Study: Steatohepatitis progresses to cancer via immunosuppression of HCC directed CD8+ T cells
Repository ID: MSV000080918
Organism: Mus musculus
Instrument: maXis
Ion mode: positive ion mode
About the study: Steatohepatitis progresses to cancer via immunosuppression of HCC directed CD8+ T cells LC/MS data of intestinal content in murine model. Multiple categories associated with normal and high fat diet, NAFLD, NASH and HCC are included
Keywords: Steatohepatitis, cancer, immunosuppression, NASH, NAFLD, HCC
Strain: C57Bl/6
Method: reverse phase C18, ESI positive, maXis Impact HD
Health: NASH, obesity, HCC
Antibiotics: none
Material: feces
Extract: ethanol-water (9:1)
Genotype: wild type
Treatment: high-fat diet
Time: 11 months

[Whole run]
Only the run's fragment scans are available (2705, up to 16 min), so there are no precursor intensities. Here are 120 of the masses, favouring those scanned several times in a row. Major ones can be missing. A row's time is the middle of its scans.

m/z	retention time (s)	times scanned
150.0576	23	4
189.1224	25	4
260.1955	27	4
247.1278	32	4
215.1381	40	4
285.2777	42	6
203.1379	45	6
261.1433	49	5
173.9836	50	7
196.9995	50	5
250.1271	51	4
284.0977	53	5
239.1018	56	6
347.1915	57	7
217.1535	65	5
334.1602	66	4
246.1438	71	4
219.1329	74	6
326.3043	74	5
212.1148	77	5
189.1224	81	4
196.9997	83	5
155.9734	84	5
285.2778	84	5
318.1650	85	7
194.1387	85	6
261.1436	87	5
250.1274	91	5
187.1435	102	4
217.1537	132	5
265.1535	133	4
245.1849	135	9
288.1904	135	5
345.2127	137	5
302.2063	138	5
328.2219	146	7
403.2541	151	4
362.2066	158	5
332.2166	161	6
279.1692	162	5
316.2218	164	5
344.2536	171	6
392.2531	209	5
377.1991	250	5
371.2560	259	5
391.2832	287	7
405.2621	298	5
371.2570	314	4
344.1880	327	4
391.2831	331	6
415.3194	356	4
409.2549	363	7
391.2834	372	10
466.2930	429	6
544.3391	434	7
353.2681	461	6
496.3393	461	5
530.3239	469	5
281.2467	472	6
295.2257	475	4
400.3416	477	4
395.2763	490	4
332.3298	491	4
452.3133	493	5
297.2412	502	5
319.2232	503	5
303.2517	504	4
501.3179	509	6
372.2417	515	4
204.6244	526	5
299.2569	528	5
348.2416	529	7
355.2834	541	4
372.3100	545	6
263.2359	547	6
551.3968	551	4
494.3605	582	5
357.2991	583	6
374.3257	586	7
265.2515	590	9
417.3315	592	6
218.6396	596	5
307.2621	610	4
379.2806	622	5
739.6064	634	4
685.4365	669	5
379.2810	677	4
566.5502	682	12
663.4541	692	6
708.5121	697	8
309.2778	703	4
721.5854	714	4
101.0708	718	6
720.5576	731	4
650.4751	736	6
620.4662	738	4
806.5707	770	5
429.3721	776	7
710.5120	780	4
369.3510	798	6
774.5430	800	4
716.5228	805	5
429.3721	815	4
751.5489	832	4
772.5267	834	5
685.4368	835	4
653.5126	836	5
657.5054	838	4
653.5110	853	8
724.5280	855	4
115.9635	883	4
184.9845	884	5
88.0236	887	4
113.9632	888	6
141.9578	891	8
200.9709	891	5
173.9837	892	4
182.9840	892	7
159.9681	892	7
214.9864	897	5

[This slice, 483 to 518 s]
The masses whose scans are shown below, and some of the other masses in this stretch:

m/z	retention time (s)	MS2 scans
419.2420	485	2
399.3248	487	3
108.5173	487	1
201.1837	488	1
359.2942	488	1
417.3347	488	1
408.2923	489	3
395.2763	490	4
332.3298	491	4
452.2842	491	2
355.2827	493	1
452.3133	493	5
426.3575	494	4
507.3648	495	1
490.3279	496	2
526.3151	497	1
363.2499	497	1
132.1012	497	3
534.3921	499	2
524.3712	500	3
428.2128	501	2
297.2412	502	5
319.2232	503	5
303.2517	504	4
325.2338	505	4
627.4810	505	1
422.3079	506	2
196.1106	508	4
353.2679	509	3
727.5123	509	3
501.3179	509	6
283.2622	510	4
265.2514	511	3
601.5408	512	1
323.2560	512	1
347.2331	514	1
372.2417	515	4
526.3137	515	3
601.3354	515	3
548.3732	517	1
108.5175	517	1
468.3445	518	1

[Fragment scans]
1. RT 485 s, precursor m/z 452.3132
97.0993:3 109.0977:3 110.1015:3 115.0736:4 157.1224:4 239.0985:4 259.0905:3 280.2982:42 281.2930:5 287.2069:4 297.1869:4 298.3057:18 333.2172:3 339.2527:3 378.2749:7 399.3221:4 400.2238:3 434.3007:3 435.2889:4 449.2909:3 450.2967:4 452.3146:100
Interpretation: Best ion formula, uncertain: C22H47NO6P+. Confidence 0.71.
Assigned peaks: m/z 157.1224 C9H17O2+; m/z 280.2982 C19H38N+ loss of C3H9O6P; m/z 333.2172 C17H34O4P+ loss of C5H13NO2; m/z 378.2749 C19H41NO4P+ loss of C3H6O2; m/z 434.3007 C22H45NO5P+ loss of H2O; m/z 435.2889 C22H44O6P+ loss of NH3; m/z 452.3146 precursor

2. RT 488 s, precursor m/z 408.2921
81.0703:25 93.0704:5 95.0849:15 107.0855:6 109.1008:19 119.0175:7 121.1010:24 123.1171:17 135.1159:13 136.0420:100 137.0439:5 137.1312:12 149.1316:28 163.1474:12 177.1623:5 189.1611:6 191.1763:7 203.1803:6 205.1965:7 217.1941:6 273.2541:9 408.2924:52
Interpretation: C24H42NO2S+; most likely C24H41NO2S as [M+H]+. No structure assigned. Confidence 0.96. Class: Prenol lipids.
Structure candidates for C24H41NO2S [M+H]+, most likely first: COC(=O)C(N)CSCC=C(C)CCC=C(C)CCC=C(C)CCC=C(C)C, p=0.33; COC(=O)C(CS)NCC=C(C)CCC=C(C)CCC=C(C)CCC=C(C)C, p=0.05; COC(=O)C(N)CSC(C=C(C)CCC=C(C)C)CC=C(C)CCC=C(C)C, p=0.03; something else, p=0.59
Assigned peaks: m/z 81.0703 C6H9+; m/z 93.0704 C7H9+; m/z 95.0849 C7H11+; m/z 107.0855 C8H11+; m/z 109.1008 C8H13+; m/z 121.1010 C9H13+; m/z 123.1171 C9H15+; m/z 135.1159 C10H15+; m/z 136.0420 C4H10NO2S+; m/z 137.1312 C10H17+; m/z 149.1316 C11H17+; m/z 163.1474 C12H19+; m/z 177.1623 C13H21+; m/z 203.1803 C15H23+; m/z 217.1941 C16H25+ loss of C8H17NO2S; m/z 408.2924 precursor

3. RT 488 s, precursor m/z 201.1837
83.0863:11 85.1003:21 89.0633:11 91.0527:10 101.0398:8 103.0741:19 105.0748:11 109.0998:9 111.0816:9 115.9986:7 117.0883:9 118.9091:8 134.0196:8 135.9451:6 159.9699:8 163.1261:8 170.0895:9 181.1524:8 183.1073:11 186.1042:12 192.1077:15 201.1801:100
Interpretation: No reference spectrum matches. No formula scored well. Low-mass fragments fit 85.1003 C6H13+.

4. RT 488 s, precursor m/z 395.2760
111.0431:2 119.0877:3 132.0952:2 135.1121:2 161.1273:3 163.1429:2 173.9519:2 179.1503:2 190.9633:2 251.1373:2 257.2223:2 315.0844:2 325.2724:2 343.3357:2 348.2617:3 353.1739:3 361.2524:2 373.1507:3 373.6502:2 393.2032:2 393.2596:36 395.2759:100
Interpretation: Best ion formula, uncertain: C23H39O5+. The call may need more than this one scan.

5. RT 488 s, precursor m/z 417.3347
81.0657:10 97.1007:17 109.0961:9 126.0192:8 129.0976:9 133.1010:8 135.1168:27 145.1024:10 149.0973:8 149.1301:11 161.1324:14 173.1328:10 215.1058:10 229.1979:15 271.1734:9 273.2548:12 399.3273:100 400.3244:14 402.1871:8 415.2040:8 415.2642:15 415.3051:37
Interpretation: Composition C27H45O3+; not identified further. Confidence 1.00. Class: Steroids and steroid derivatives.
Structure candidates for C27H44O3 [M+H]+, most likely first: Calcitriol, C=C1C(=CC=C2CCCC3(C)C2CCC3C(C)CCCC(C)(C)O)CC(O)CC1O, p=0.25; Secalciferol, C=C1CCC(O)CC1=CC=C1CCCC2(C)C1CCC2C(C)CCC(O)C(C)(C)O, p=0.19; 3-hydroxy-5-cholestenoic acid, CC(CCCC(C)C1CCC2C3CC=C4CC(O)CCC4(C)C3CCC12C)C(=O)O, p=0.15; something else, p=0.41
Assigned peaks: m/z 97.1007 C7H13+; m/z 133.1010 C10H13+; m/z 135.1168 C10H15+; m/z 161.1324 C12H17+; m/z 173.1328 C13H17+; m/z 215.1058 C14H15O2+; m/z 273.2548 C20H33+ loss of C7H12O3; m/z 399.3273 C27H43O2+ loss of H2O

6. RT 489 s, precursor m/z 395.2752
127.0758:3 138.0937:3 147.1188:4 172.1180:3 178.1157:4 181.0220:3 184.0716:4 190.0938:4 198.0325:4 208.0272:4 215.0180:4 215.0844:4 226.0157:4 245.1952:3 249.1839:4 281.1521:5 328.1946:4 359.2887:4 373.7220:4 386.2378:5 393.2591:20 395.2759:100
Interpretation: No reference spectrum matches. No formula scored well. Low-mass fragments fit 172.1180 C6H14N5O+, 127.0758 C7H11O2+.

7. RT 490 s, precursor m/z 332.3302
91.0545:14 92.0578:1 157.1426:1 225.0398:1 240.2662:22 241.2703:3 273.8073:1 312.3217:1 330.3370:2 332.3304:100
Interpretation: Tentatively Benzyl-dimethyl-tetradecylammonium, CCCCCCCCCCCCCC[N+](C)(C)Cc1ccccc1 or a related isomer (C23H42N, [M]+). Confidence 0.57. Class: Benzene and substituted derivatives. This scan alone may not settle the call.
Assigned peaks: m/z 91.0545 C7H7+; m/z 240.2662 C16H34N+ loss of C7H8; m/z 332.3304 precursor

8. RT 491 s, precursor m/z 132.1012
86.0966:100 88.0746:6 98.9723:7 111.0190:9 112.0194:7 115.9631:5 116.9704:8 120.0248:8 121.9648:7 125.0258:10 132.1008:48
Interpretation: Tentatively Leucine, CC(C)CC(N)C(=O)O or a related isomer (C6H13NO2, [M+H]+). Confidence 0.52. Class: Carboxylic acids and derivatives. This scan alone may not settle the call.
Assigned peaks: m/z 86.0966 C5H12N+ loss of CH2O2; m/z 88.0746 C4H10NO+ loss of C2H4O; m/z 132.1008 precursor

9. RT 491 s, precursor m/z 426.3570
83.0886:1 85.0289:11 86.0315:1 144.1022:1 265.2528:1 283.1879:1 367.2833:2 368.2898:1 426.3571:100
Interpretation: Composition C25H48NO4+; not identified further. Confidence 1.00. Class: Fatty Acyls.
Assigned peaks: m/z 85.0289 C4H5O2+; m/z 144.1022 C7H14NO2+; m/z 265.2528 C18H33O+ loss of C7H15NO3; m/z 283.1879 C16H27O4+ loss of C9H21N; m/z 367.2833 C22H39O4+ loss of C3H9N; m/z 426.3571 precursor

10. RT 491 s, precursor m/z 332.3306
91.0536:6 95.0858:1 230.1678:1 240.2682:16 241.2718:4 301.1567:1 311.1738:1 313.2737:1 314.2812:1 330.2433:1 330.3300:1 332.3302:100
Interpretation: Tentatively Benzyl-dimethyl-tetradecylammonium, CCCCCCCCCCCCCC[N+](C)(C)Cc1ccccc1 or a related isomer (C23H42N, [M]+). Confidence 0.54. Class: Benzene and substituted derivatives. This scan alone may not settle the call.
Assigned peaks: m/z 91.0536 C7H7+; m/z 95.0858 C7H11+; m/z 240.2682 C16H34N+ loss of C7H8; m/z 332.3302 precursor

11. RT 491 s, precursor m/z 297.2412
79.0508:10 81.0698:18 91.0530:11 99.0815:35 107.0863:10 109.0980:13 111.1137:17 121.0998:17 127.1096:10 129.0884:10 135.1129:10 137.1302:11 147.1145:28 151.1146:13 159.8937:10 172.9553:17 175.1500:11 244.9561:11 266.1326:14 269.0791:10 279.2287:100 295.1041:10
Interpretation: Composition C18H33O3+; not identified further.

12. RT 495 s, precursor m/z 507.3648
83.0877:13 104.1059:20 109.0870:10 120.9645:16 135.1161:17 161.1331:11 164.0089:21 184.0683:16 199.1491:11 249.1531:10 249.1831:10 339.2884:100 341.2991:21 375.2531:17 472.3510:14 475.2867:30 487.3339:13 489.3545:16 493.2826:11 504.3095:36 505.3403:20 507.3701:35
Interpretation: Best ion formula, uncertain: C30H51O6+. This scan alone may not settle the call.

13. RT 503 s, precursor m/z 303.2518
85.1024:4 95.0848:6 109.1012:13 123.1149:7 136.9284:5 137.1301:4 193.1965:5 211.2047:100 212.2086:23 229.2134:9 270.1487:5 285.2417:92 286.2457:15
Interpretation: [M+H]+ of MG 14:0, C17H34O4; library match, given at the level the spectrum supports. The spectrum gives chain length, not branching or attachment site. Compound class: monoacylglycerol.
Assigned peaks: m/z 95.0848 C7H11+; m/z 109.1012 C8H13+; m/z 211.2047 C14H27O+ loss of C3H8O3; m/z 285.2417 C17H33O3+ loss of H2O

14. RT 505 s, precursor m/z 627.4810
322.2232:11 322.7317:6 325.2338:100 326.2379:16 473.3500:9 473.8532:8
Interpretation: Elutes with scan 13, and together they fit one molecule, C17H34O4, as [M+H]+ there and [2M+Na]+ here. So this ion is probably C34H68NaO8+.
Assigned peaks: m/z 325.2338 C17H34NaO4+

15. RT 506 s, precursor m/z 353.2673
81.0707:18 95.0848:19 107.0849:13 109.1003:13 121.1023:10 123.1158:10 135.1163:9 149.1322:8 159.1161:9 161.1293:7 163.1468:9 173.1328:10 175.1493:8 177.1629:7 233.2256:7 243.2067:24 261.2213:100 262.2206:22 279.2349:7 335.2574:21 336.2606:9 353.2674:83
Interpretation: Composition C21H37O4+; not identified further. Confidence 1.00. Class: Fatty Acyls.
Assigned peaks: m/z 81.0707 C6H9+; m/z 95.0848 C7H11+; m/z 107.0849 C8H11+; m/z 109.1003 C8H13+; m/z 123.1158 C9H15+; m/z 135.1163 C10H15+; m/z 149.1322 C11H17+; m/z 159.1161 C12H15+; m/z 163.1468 C12H19+ loss of C9H18O4; m/z 173.1328 C13H17+; m/z 177.1629 C13H21+ loss of C8H16O4; m/z 233.2256 C17H29+ loss of C4H8O4; m/z 261.2213 C18H29O+ loss of C3H8O3; m/z 335.2574 C21H35O3+ loss of H2O; m/z 353.2674 precursor

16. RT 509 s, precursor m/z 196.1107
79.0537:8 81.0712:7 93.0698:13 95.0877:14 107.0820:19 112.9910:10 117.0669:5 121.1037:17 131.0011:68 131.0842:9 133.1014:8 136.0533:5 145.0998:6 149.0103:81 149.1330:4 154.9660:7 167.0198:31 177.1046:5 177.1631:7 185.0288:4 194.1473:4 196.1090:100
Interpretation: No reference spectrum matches. No formula scored well. Low-mass fragments fit 133.1014 C10H13+, 93.0698 C7H9+, 79.0537 C6H7+.

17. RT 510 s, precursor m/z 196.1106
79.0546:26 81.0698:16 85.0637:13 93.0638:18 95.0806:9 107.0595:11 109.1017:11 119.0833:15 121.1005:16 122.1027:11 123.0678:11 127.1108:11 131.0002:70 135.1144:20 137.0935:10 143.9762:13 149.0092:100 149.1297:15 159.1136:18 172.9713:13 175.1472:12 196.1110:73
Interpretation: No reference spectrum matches. No formula scored well. Low-mass fragments fit 121.1005 C9H13+, 81.0698 C6H9+, 79.0546 C6H7+.

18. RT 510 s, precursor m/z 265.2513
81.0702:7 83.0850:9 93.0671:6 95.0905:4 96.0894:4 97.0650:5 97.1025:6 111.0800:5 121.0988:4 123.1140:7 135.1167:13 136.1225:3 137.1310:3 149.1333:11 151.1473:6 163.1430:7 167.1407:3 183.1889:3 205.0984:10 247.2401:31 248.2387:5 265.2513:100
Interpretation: Composition C18H33O+; not identified further. Confidence 1.00.
Assigned peaks: m/z 81.0702 C6H9+ loss of C12H24O; m/z 83.0850 C6H11+ loss of C12H22O; m/z 97.0650 C6H9O+ loss of C12H24; m/z 111.0800 C7H11O+ loss of C11H22; m/z 135.1167 C10H15+ loss of C8H18O; m/z 137.1310 C10H17+ loss of C8H16O; m/z 151.1473 C11H19+ loss of C7H14O; m/z 247.2401 C18H31+ loss of H2O; m/z 265.2513 precursor

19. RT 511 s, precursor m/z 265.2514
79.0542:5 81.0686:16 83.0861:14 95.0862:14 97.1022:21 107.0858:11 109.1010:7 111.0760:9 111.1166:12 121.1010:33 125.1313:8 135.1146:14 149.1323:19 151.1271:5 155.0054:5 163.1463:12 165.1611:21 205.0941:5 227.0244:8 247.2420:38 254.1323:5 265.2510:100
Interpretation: Composition C18H33O+; not identified further. Confidence 1.00.
Assigned peaks: m/z 79.0542 C6H7+ loss of C12H26O; m/z 81.0686 C6H9+ loss of C12H24O; m/z 83.0861 C6H11+ loss of C12H22O; m/z 95.0862 C7H11+ loss of C11H22O; m/z 107.0858 C8H11+ loss of C10H22O; m/z 109.1010 C8H13+ loss of C10H20O; m/z 111.1166 C8H15+ loss of C10H18O; m/z 121.1010 C9H13+ loss of C9H20O; m/z 125.1313 C9H17+ loss of C9H16O; m/z 149.1323 C11H17+ loss of C7H16O; m/z 247.2420 C18H31+ loss of H2O; m/z 265.2510 precursor

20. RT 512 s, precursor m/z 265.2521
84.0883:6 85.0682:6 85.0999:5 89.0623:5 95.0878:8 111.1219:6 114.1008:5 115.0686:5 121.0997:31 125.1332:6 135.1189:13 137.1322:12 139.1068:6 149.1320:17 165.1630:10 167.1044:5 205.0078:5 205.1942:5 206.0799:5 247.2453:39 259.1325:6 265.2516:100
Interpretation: C18H33O+; most likely C18H32O as [M+H]+. No structure assigned.

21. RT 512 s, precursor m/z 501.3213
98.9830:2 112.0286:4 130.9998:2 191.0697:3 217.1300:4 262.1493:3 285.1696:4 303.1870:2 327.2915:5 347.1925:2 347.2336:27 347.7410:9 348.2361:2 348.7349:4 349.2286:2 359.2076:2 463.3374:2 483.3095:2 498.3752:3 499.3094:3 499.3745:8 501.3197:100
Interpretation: Best ion formula, uncertain: C30H45O6+. This scan alone may not settle the call.

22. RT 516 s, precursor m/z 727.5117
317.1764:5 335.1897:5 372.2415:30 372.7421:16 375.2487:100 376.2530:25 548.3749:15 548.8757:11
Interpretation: Composition C42H72NaO8+; not identified further. Confidence 0.96.
Assigned peaks: m/z 375.2487 C21H36NaO4+

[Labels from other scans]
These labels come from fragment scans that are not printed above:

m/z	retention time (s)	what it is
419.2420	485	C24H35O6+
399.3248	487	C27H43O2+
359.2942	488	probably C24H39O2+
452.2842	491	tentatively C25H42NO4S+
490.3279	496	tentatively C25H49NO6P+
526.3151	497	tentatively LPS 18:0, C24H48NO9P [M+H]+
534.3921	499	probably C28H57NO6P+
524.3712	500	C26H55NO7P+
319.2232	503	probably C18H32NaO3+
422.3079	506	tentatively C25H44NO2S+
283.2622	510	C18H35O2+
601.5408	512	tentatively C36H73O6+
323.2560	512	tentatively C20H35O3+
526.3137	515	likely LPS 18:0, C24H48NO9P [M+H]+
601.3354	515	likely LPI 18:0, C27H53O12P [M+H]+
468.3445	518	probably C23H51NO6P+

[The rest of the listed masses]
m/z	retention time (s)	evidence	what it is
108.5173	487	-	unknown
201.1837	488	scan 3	unknown
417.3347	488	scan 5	C27H45O3+
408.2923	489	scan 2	probably C24H41NO2S [M+H]+
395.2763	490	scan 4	tentatively C23H39O5+
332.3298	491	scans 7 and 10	tentatively Benzyl-dimethyl-tetradecylammonium or an isomer, C23H42N [M]+, usually a lab contaminant
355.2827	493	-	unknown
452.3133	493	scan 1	tentatively C22H47NO6P+
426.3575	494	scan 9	C25H48NO4+
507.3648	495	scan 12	tentatively C30H51O6+
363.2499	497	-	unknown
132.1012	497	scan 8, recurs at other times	tentatively Leucine or an isomer, C6H13NO2 [M+H]+ (perhaps background, or a peak's tail)
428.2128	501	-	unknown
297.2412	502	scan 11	probably C18H33O3+
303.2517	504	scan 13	putatively MG 14:0, C17H34O4 [M+H]+
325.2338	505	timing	probably [M+Na]+ of the molecule that gives 303.2517 (putatively MG 14:0)
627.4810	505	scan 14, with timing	probably [2M+Na]+ of the molecule that gives 303.2517 (putatively MG 14:0)
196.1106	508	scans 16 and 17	unknown
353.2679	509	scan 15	C21H37O4+
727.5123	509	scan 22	C42H72NaO8+
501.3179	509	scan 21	tentatively C30H45O6+
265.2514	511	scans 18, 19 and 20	probably C18H32O [M+H]+
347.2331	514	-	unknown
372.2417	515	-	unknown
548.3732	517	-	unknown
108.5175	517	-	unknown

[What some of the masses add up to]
- At 504 s, 3 masses probably come from one molecule, putatively MG 14:0 (C17H34O4): 303.2517 [M+H]+, 325.2338 [M+Na]+ and 627.4810 [2M+Na]+.